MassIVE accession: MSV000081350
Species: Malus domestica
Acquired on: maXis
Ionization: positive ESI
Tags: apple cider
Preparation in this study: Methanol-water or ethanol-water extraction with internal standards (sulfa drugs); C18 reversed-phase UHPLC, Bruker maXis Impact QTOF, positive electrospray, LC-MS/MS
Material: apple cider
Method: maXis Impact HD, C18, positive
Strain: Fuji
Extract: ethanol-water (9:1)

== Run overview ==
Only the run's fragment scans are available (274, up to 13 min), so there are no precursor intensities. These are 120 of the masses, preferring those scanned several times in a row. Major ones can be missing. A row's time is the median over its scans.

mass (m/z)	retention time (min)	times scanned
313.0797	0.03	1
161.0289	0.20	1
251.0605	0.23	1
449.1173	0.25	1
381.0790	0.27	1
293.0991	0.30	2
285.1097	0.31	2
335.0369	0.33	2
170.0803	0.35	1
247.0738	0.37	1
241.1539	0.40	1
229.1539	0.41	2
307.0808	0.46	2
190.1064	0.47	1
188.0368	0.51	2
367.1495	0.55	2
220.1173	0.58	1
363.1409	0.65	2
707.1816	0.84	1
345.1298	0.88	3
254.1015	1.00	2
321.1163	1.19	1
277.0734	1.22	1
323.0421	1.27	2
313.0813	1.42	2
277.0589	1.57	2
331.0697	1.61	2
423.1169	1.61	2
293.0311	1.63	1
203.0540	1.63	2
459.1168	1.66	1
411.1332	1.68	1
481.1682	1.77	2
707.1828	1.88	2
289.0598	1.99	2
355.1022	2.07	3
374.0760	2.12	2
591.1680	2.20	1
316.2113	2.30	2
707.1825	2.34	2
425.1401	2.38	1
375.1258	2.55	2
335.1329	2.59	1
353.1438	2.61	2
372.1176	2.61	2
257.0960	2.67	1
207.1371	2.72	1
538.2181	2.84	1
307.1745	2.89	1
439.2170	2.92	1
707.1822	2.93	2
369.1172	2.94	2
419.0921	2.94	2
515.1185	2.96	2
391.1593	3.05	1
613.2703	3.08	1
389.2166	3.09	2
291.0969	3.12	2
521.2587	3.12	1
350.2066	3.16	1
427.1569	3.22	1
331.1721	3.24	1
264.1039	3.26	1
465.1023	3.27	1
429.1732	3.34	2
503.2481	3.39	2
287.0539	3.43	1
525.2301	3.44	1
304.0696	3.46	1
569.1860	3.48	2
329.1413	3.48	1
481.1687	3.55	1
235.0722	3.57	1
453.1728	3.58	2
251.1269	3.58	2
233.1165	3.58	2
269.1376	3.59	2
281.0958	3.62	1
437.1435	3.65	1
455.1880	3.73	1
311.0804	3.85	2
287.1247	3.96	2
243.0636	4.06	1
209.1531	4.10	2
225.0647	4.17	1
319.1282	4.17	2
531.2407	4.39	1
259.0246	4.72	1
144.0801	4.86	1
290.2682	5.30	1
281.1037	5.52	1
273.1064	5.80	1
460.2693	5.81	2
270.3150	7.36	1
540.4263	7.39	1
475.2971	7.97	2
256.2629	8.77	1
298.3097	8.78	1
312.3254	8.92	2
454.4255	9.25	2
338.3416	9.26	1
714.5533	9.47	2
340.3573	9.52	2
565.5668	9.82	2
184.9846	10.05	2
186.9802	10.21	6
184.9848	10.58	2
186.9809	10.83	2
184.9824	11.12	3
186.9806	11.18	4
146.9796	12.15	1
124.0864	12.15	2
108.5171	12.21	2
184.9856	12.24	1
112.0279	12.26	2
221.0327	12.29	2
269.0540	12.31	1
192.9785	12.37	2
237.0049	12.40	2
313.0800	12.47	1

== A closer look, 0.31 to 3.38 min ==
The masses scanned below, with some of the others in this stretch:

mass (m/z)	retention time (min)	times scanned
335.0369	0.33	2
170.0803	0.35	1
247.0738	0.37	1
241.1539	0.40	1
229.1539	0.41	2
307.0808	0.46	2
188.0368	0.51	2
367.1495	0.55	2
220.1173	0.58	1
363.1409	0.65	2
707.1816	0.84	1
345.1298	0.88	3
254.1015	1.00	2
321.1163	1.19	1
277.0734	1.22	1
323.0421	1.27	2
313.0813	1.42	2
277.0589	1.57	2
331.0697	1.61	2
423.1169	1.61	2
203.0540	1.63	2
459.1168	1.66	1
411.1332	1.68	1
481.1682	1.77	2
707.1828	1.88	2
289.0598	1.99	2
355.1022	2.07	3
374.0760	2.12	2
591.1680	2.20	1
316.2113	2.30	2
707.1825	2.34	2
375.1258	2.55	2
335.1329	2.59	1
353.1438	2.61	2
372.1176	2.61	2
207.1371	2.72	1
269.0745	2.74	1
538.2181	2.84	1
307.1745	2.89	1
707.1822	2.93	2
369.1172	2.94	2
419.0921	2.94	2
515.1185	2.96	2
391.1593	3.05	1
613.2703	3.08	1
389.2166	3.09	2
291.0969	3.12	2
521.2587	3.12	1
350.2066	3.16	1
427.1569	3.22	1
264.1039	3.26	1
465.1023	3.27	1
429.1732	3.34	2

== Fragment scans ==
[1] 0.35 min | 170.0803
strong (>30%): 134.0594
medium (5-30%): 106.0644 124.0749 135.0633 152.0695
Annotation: Putatively pyridoxine (C8H11NO3, [M+H]+): Cc1ncc(CO)c(CO)c1O. (Pyridines and derivatives).
Peak formulas, by exact mass:
152.0695 C8H10NO2+ (loss of H2O)
134.0594 C8H8NO+ (loss of 2 H2O)
124.0749 C7H10NO+ (loss of CH2O2)
106.0644 C7H8N+ (loss of CH2O2 + H2O)

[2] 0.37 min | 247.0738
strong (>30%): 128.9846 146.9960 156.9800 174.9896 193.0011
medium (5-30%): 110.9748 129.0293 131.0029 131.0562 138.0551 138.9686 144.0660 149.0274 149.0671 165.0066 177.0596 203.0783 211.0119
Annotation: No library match. No formula scored well. By mass alone: 138.0551 C7H8NO2+.

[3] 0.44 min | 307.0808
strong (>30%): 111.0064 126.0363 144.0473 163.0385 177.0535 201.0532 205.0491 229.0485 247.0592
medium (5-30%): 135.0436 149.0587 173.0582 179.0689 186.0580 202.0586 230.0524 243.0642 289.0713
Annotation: Likely formula C15H14O7 ([M+H]+, ion C15H15O7+). Confidence 0.95.
Peak formulas, by exact mass:
289.0713 C15H13O6+ (loss of H2O)
247.0592 C13H11O5+ (loss of C2H4O2)
243.0642 C14H11O4+ (loss of CH2O2 + H2O)
229.0485 C13H9O4+ (loss of C2H6O3)
205.0491 C11H9O4+
201.0532 C12H9O3+
179.0689 C10H11O3+
177.0535 C10H9O3+
173.0582 C11H9O2+
163.0385 C9H7O3+
149.0587 C9H9O2+
135.0436 C8H7O2+
111.0064 C5H3O3+

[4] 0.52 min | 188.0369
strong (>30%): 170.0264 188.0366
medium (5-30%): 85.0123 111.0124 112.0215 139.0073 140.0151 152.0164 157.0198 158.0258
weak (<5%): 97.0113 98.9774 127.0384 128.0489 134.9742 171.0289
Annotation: Likely formula C7H9NO3S ([M+H]+, ion C7H10NO3S+). Confidence 0.98.
Peak formulas, by exact mass:
188.0366 C7H10NO3S+ (precursor)
170.0264 C7H8NO2S+ (loss of H2O)
158.0258 C6H8NO2S+ (loss of CH2O)
152.0164 C7H6NOS+ (loss of 2 H2O)
140.0151 C6H6NOS+ (loss of CH4O2)
139.0073 C6H5NOS+•
127.0384 C6H7O3+ (loss of CH3NS)
112.0215 C5H6NS+ (loss of C2H4O3)
111.0124 C5H5NS+•
97.0113 C5H5S+ (loss of C2H5NO3)
Chance of each structure for C7H9NO3S [M+H]+:
5-(2-hydroxyethyl)-4-methyl-1,3-thiazole-2-carboxylic acid, Cc1nc(C(=O)O)sc1CCO 0.18
Nc1sc(CCO)cc1C(=O)O (in silico) 0.03
other 0.79

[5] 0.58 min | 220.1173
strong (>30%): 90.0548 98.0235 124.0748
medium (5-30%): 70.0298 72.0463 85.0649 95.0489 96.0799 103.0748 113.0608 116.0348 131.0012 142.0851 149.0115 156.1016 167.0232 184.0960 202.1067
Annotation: Tentative: pantothenic acid (C9H17NO5, [M+H]+), C(O)C(C)(C)C(O)C(=O)NCCC(=O)O, or a close isomer. Class: Organooxygen compounds.
Peak formulas, by exact mass:
202.1067 C9H16NO4+ (loss of H2O)
184.0960 C9H14NO3+ (loss of 2 H2O)
156.1016 C8H14NO2+ (loss of CH2O2 + H2O)
142.0851 C7H12NO2+ (loss of C2H6O3)
124.0748 C7H10NO+
116.0348 C4H6NO3+
103.0748 C5H11O2+
98.0235 C4H4NO2+
96.0799 C6H10N+
95.0489 C6H7O+
90.0548 C3H8NO2+
85.0649 C5H9O+

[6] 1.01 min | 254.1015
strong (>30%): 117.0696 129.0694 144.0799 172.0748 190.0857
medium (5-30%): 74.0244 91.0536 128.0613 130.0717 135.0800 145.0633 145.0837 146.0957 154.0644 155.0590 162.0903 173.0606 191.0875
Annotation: Likely formula C12H15NO5 ([M+H]+, ion C12H16NO5+). Confidence 0.99.
Peak formulas, by exact mass:
190.0857 C11H12NO2+ (loss of CH2O2 + H2O)
172.0748 C11H10NO+
162.0903 C10H12NO+ (loss of C2H4O4)
154.0644 C11H8N+
146.0957 C10H12N+
145.0633 C10H9O+
144.0799 C10H10N+
135.0800 C9H11O+
129.0694 C10H9+
128.0613 C10H8+•
117.0696 C9H9+
91.0536 C7H7+
74.0244 C2H4NO2+

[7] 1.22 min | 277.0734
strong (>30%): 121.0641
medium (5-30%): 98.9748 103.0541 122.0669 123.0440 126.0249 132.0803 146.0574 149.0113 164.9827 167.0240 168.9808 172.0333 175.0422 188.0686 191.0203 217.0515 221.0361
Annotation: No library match. No formula scored well. Precursor loses C2H4O2 to 217.0515. By mass alone: 132.0803 C9H10N+, 103.0541 C8H7+.

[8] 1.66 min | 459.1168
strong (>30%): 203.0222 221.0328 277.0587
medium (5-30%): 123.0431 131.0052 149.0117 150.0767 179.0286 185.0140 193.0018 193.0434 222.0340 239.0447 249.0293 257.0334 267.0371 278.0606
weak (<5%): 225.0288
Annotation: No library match. Ranked ion formulas (unconfirmed): C17H23N4O9S+ 0.19.

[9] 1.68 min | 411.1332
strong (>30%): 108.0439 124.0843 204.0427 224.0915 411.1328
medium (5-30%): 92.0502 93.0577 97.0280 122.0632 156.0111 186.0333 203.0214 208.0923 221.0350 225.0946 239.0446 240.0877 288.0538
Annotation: Likely formula C17H22N4O6S ([M+H]+, ion C17H23N4O6S+). Confidence 0.91.
Peak formulas, by exact mass:
411.1328 C17H23N4O6S+ (precursor)
288.0538 C11H14NO6S+
224.0915 C11H14NO4+
208.0923 C6H14N3O5+
203.0214 C5H7N4O3S+
156.0111 C6H6NO2S+
122.0632 C4H12NOS+
108.0439 C6H6NO+
97.0280 C5H5O2+
92.0502 C6H6N+
Chance of each structure for C17H22N4O6S [M+H]+:
Cc1cc(C)nc(NS(=O)(=O)c2ccc(NC3OCC(O)C(O)C3O)cc2)n1 (in silico) 0.16
Cc1cc(C)nc(NS(=O)(=O)c2ccc(NC3OC(CO)C(O)C3O)cc2)n1 (in silico) 0.04
other 0.80

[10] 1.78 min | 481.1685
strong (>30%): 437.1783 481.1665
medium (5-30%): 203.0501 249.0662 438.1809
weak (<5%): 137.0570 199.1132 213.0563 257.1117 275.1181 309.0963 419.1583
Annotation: Likely formula C21H30O11 ([M+Na]+, ion C21H30NaO11+). Confidence 0.92.
Peak formulas, by exact mass:
481.1665 C21H30NaO11+ (precursor)
437.1783 C20H30NaO9+ (loss of CO2)
309.0963 C15H17O7+
257.1117 C14H18NaO3+
203.0501 C6H12NaO6+
137.0570 C6H10NaO2+

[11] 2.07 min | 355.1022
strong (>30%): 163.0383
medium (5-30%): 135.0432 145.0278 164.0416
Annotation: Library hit: Chlorogenic Acid; C16H18O9; [M+H]+; O=C(C=Cc1ccc(O)c(O)c1)OC1CC(O)(C(=O)O)CC(O)C1O. The spectrum does not separate it from Cryptochlorogenic acid (O=C(C=Cc1ccc(O)c(O)c1)OC1C(O)CC(O)(C(=O)O)CC1O). Compound class: Organic oxygen compounds / Organooxygen compounds.
Peak formulas, by exact mass:
163.0383 C9H7O3+
145.0278 C9H5O2+
135.0432 C8H7O2+

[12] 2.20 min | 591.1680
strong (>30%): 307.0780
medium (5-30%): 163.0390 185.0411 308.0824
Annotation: The ion is C26H32NaO14+. Confidence 0.96.
Peak formulas, by exact mass:
185.0411 C6H10NaO5+
163.0390 C9H7O3+

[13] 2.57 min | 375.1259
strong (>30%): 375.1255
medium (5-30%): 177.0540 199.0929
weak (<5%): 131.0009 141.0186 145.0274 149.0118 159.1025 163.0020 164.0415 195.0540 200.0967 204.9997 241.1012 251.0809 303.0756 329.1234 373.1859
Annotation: Likely formula C14H24O10 ([M+Na]+, ion C14H24NaO10+). Confidence 0.96.
Peak formulas, by exact mass:
375.1255 C14H24NaO10+ (precursor)
199.0929 C8H16NaO4+
177.0540 C10H9O3+
145.0274 C9H5O2+
141.0186 C6H5O4+

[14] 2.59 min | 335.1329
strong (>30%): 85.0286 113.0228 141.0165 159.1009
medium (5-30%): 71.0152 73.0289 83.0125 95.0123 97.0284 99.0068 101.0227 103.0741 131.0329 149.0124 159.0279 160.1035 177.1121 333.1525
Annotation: The ion is C14H23O9+. Confidence 1.00.
Peak formulas, by exact mass:
177.1121 C8H17O4+
159.1009 C8H15O3+
159.0279 C6H7O5+
141.0165 C6H5O4+
131.0329 C5H7O4+
113.0228 C5H5O3+
103.0741 C5H11O2+
101.0227 C4H5O3+
99.0068 C4H3O3+
97.0284 C5H5O2+
95.0123 C5H3O2+
85.0286 C4H5O2+
83.0125 C4H3O2+
73.0289 C3H5O2+

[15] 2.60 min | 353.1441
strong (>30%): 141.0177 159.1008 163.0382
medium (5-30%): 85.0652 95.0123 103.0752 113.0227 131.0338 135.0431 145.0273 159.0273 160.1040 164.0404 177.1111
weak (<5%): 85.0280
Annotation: Comes out with scan 13, and the two masses fit one molecule, C14H24O10, as [M+Na]+ there and [M+H]+ here. The ion is then C14H25O10+.
Peak formulas, by exact mass:
177.1111 C8H17O4+
163.0382 C9H7O3+
159.1008 C8H15O3+
159.0273 C6H7O5+
145.0273 C9H5O2+
141.0177 C6H5O4+
135.0431 C8H7O2+
131.0338 C5H7O4+
113.0227 C5H5O3+
103.0752 C5H11O2+
95.0123 C5H3O2+
85.0652 C5H9O+
85.0280 C4H5O2+

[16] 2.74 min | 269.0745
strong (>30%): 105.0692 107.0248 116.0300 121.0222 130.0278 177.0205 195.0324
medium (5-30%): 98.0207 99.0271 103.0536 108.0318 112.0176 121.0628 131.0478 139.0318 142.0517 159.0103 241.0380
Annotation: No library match. No formula scored well. By mass alone: 103.0536 C8H7+.

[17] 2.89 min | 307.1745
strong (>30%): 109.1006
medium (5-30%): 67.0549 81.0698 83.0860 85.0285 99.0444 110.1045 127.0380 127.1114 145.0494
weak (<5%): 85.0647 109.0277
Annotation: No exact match. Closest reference: 2-(hydroxymethyl)-6-[4-(hydroxymethyl)-1-propan-2-ylcyclohex-3-en-1-yl]oxyoxane-3,4,5-triol, CC(C)C1(OC2OC(CO)C(O)C(O)C2O)CC=C(CO)CC1 ([M+H]+ 333.1908), shifted by -26.0157 (-C2H2). Formula C14H26O7, [M+H]+. The scaffold is a hypothesis.
Peak formulas, by exact mass:
145.0494 C6H9O4+
127.1114 C8H15O+
127.0380 C6H7O3+
109.1006 C8H13+
109.0277 C6H5O2+
99.0444 C5H7O2+
85.0285 C4H5O2+
83.0860 C6H11+
81.0698 C6H9+
67.0549 C5H7+

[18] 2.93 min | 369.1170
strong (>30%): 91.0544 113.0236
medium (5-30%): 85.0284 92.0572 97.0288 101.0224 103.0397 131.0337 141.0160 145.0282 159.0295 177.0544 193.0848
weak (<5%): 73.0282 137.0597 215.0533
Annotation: The ion is C17H21O9+. Confidence 0.98. Likely class: Organooxygen compounds.
Peak formulas, by exact mass:
215.0533 C9H11O6+
193.0848 C11H13O3+
177.0544 C10H9O3+
145.0282 C9H5O2+
137.0597 C8H9O2+
131.0337 C5H7O4+
113.0236 C5H5O3+
103.0397 C4H7O3+
101.0224 C4H5O3+
97.0288 C5H5O2+
91.0544 C7H7+
85.0284 C4H5O2+
73.0282 C3H5O2+

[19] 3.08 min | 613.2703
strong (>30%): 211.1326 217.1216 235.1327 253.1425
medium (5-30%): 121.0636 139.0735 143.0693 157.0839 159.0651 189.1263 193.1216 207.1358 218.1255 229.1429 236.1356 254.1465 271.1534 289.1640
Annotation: The ion is C26H45O16+. Confidence 0.97. Likely class: Fatty Acyls.
Peak formulas, by exact mass:
289.1640 C14H25O6+
271.1534 C14H23O5+
253.1425 C14H21O4+
235.1327 C14H19O3+
229.1429 C12H21O4+
217.1216 C14H17O2+
211.1326 C12H19O3+
207.1358 C13H19O2+
193.1216 C12H17O2+
189.1263 C13H17O+
159.0651 C7H11O4+
143.0693 C7H11O3+
139.0735 C8H11O2+
121.0636 C8H9O+

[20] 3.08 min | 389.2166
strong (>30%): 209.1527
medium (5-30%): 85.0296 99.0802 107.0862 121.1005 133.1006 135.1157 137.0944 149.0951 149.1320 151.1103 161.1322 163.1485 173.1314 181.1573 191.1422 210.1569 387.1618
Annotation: Likely formula C19H32O8 ([M+H]+, ion C19H33O8+). Confidence 0.98.
Peak formulas, by exact mass:
209.1527 C13H21O2+
191.1422 C13H19O+
181.1573 C12H21O+
173.1314 C13H17+
163.1485 C12H19+
161.1322 C12H17+
151.1103 C10H15O+
149.1320 C11H17+
149.0951 C10H13O+
137.0944 C9H13O+
135.1157 C10H15+
133.1006 C10H13+
121.1005 C9H13+
107.0862 C8H11+
99.0802 C6H11O+

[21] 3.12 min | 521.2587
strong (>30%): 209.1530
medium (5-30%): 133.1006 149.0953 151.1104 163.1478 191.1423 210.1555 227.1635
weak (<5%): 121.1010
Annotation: The ion is C24H41O12+. Confidence 1.00.
Peak formulas, by exact mass:
227.1635 C13H23O3+
209.1530 C13H21O2+
191.1423 C13H19O+
163.1478 C12H19+
151.1104 C10H15O+
149.0953 C10H13O+
133.1006 C10H13+
121.1010 C9H13+

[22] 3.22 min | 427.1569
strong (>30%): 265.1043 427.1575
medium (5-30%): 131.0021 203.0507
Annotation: The ion is C18H28NaO10+. Confidence 0.93.
Peak formulas, by exact mass:
427.1575 C18H28NaO10+ (precursor)
265.1043 C12H18NaO5+
203.0507 C6H12NaO6+
Chance of each structure for C18H28O10 [M+Na]+:
CC(=CC=CCC(C)C(CC(=O)O)OC1OC(CO)C(O)C(O)C1O)C(=O)O 0.11
COc1cc(C(O)C(C)OC2OC(CO)C(O)C(O)C2O)cc(OC)c1OC 0.06
CCC1C(OC2OC(CO)C(O)C(O)C2O)CC=C(C(=O)O)C1CC(=O)OC 0.04
other 0.79

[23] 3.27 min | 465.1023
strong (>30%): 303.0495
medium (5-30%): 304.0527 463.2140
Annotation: The ion is C21H21O12+. Confidence 1.00. Likely class: Flavonoids.
Peak formulas, by exact mass:
303.0495 C15H11O7+

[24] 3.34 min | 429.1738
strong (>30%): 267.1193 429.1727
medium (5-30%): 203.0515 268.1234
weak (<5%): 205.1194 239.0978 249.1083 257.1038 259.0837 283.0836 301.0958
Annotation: Likely formula C18H30O10 ([M+Na]+, ion C18H30NaO10+). Confidence 0.99.
Peak formulas, by exact mass:
429.1727 C18H30NaO10+ (precursor)
267.1193 C12H20NaO5+
249.1083 C12H18NaO4+
205.1194 C11H18NaO2+
203.0515 C6H12NaO6+
Chance of each structure for C18H30O10 [M+Na]+:
CC(CC=CCC(C)C(CC(=O)O)OC1OC(CO)C(O)C(O)C1O)C(=O)O 0.11
other 0.89

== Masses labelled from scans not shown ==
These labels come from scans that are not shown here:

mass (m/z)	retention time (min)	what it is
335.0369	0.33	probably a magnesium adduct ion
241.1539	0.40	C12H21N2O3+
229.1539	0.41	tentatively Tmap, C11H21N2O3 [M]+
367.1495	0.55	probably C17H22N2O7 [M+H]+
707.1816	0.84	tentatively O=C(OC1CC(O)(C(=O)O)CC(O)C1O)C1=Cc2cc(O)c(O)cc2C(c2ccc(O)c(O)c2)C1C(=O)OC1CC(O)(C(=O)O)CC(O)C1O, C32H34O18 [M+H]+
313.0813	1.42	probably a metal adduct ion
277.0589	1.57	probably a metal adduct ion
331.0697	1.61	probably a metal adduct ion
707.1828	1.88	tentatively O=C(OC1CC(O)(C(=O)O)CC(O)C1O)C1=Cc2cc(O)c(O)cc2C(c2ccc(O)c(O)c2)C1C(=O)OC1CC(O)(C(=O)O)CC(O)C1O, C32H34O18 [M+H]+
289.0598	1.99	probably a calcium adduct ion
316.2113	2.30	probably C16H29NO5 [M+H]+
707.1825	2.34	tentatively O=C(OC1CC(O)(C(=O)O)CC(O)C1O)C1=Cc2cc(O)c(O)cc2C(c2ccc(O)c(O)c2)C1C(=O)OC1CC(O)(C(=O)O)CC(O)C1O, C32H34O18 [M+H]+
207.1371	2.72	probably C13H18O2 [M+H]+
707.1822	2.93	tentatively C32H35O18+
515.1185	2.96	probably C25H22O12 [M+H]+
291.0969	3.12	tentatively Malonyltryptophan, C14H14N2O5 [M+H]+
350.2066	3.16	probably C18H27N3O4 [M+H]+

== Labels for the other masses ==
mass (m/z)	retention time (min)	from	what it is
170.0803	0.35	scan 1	putatively pyridoxine, C8H11NO3 [M+H]+
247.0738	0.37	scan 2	unlabelled
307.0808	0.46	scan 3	probably C15H14O7 [M+H]+
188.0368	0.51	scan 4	probably C7H9NO3S [M+H]+
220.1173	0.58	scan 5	tentatively pantothenic acid or an isomer, C9H17NO5 [M+H]+
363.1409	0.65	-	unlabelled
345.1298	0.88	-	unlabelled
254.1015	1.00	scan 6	probably C12H15NO5 [M+H]+
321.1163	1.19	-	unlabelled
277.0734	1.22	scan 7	unlabelled
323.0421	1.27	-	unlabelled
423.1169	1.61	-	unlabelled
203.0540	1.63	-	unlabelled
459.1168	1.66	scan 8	unlabelled
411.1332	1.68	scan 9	probably C17H22N4O6S [M+H]+
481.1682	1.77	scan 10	probably C21H30O11 [M+Na]+
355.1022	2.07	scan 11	putatively Chlorogenic Acid or an isomer, C16H18O9 [M+H]+
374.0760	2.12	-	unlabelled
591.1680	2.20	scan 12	C26H32NaO14+
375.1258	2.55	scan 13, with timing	probably [M+Na]+ of the molecule that gives 353.1438 (C14H24O10)
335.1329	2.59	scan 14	C14H23O9+
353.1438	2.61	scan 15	probably C14H24O10 [M+H]+
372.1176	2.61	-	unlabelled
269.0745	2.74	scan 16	unlabelled
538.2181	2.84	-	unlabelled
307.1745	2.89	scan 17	probably C14H26O7 [M+H]+
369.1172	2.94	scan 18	C17H21O9+
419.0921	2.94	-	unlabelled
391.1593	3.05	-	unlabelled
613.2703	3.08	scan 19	C26H45O16+
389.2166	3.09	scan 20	probably C19H32O8 [M+H]+
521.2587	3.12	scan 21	C24H41O12+
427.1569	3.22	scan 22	C18H28NaO10+
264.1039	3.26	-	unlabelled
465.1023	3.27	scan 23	C21H21O12+
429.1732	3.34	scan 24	probably C18H30O10 [M+Na]+

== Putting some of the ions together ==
- At 2.61 min, 2 masses probably come from one molecule, C14H24O10: 353.1438 [M+H]+ and 375.1258 [M+Na]+.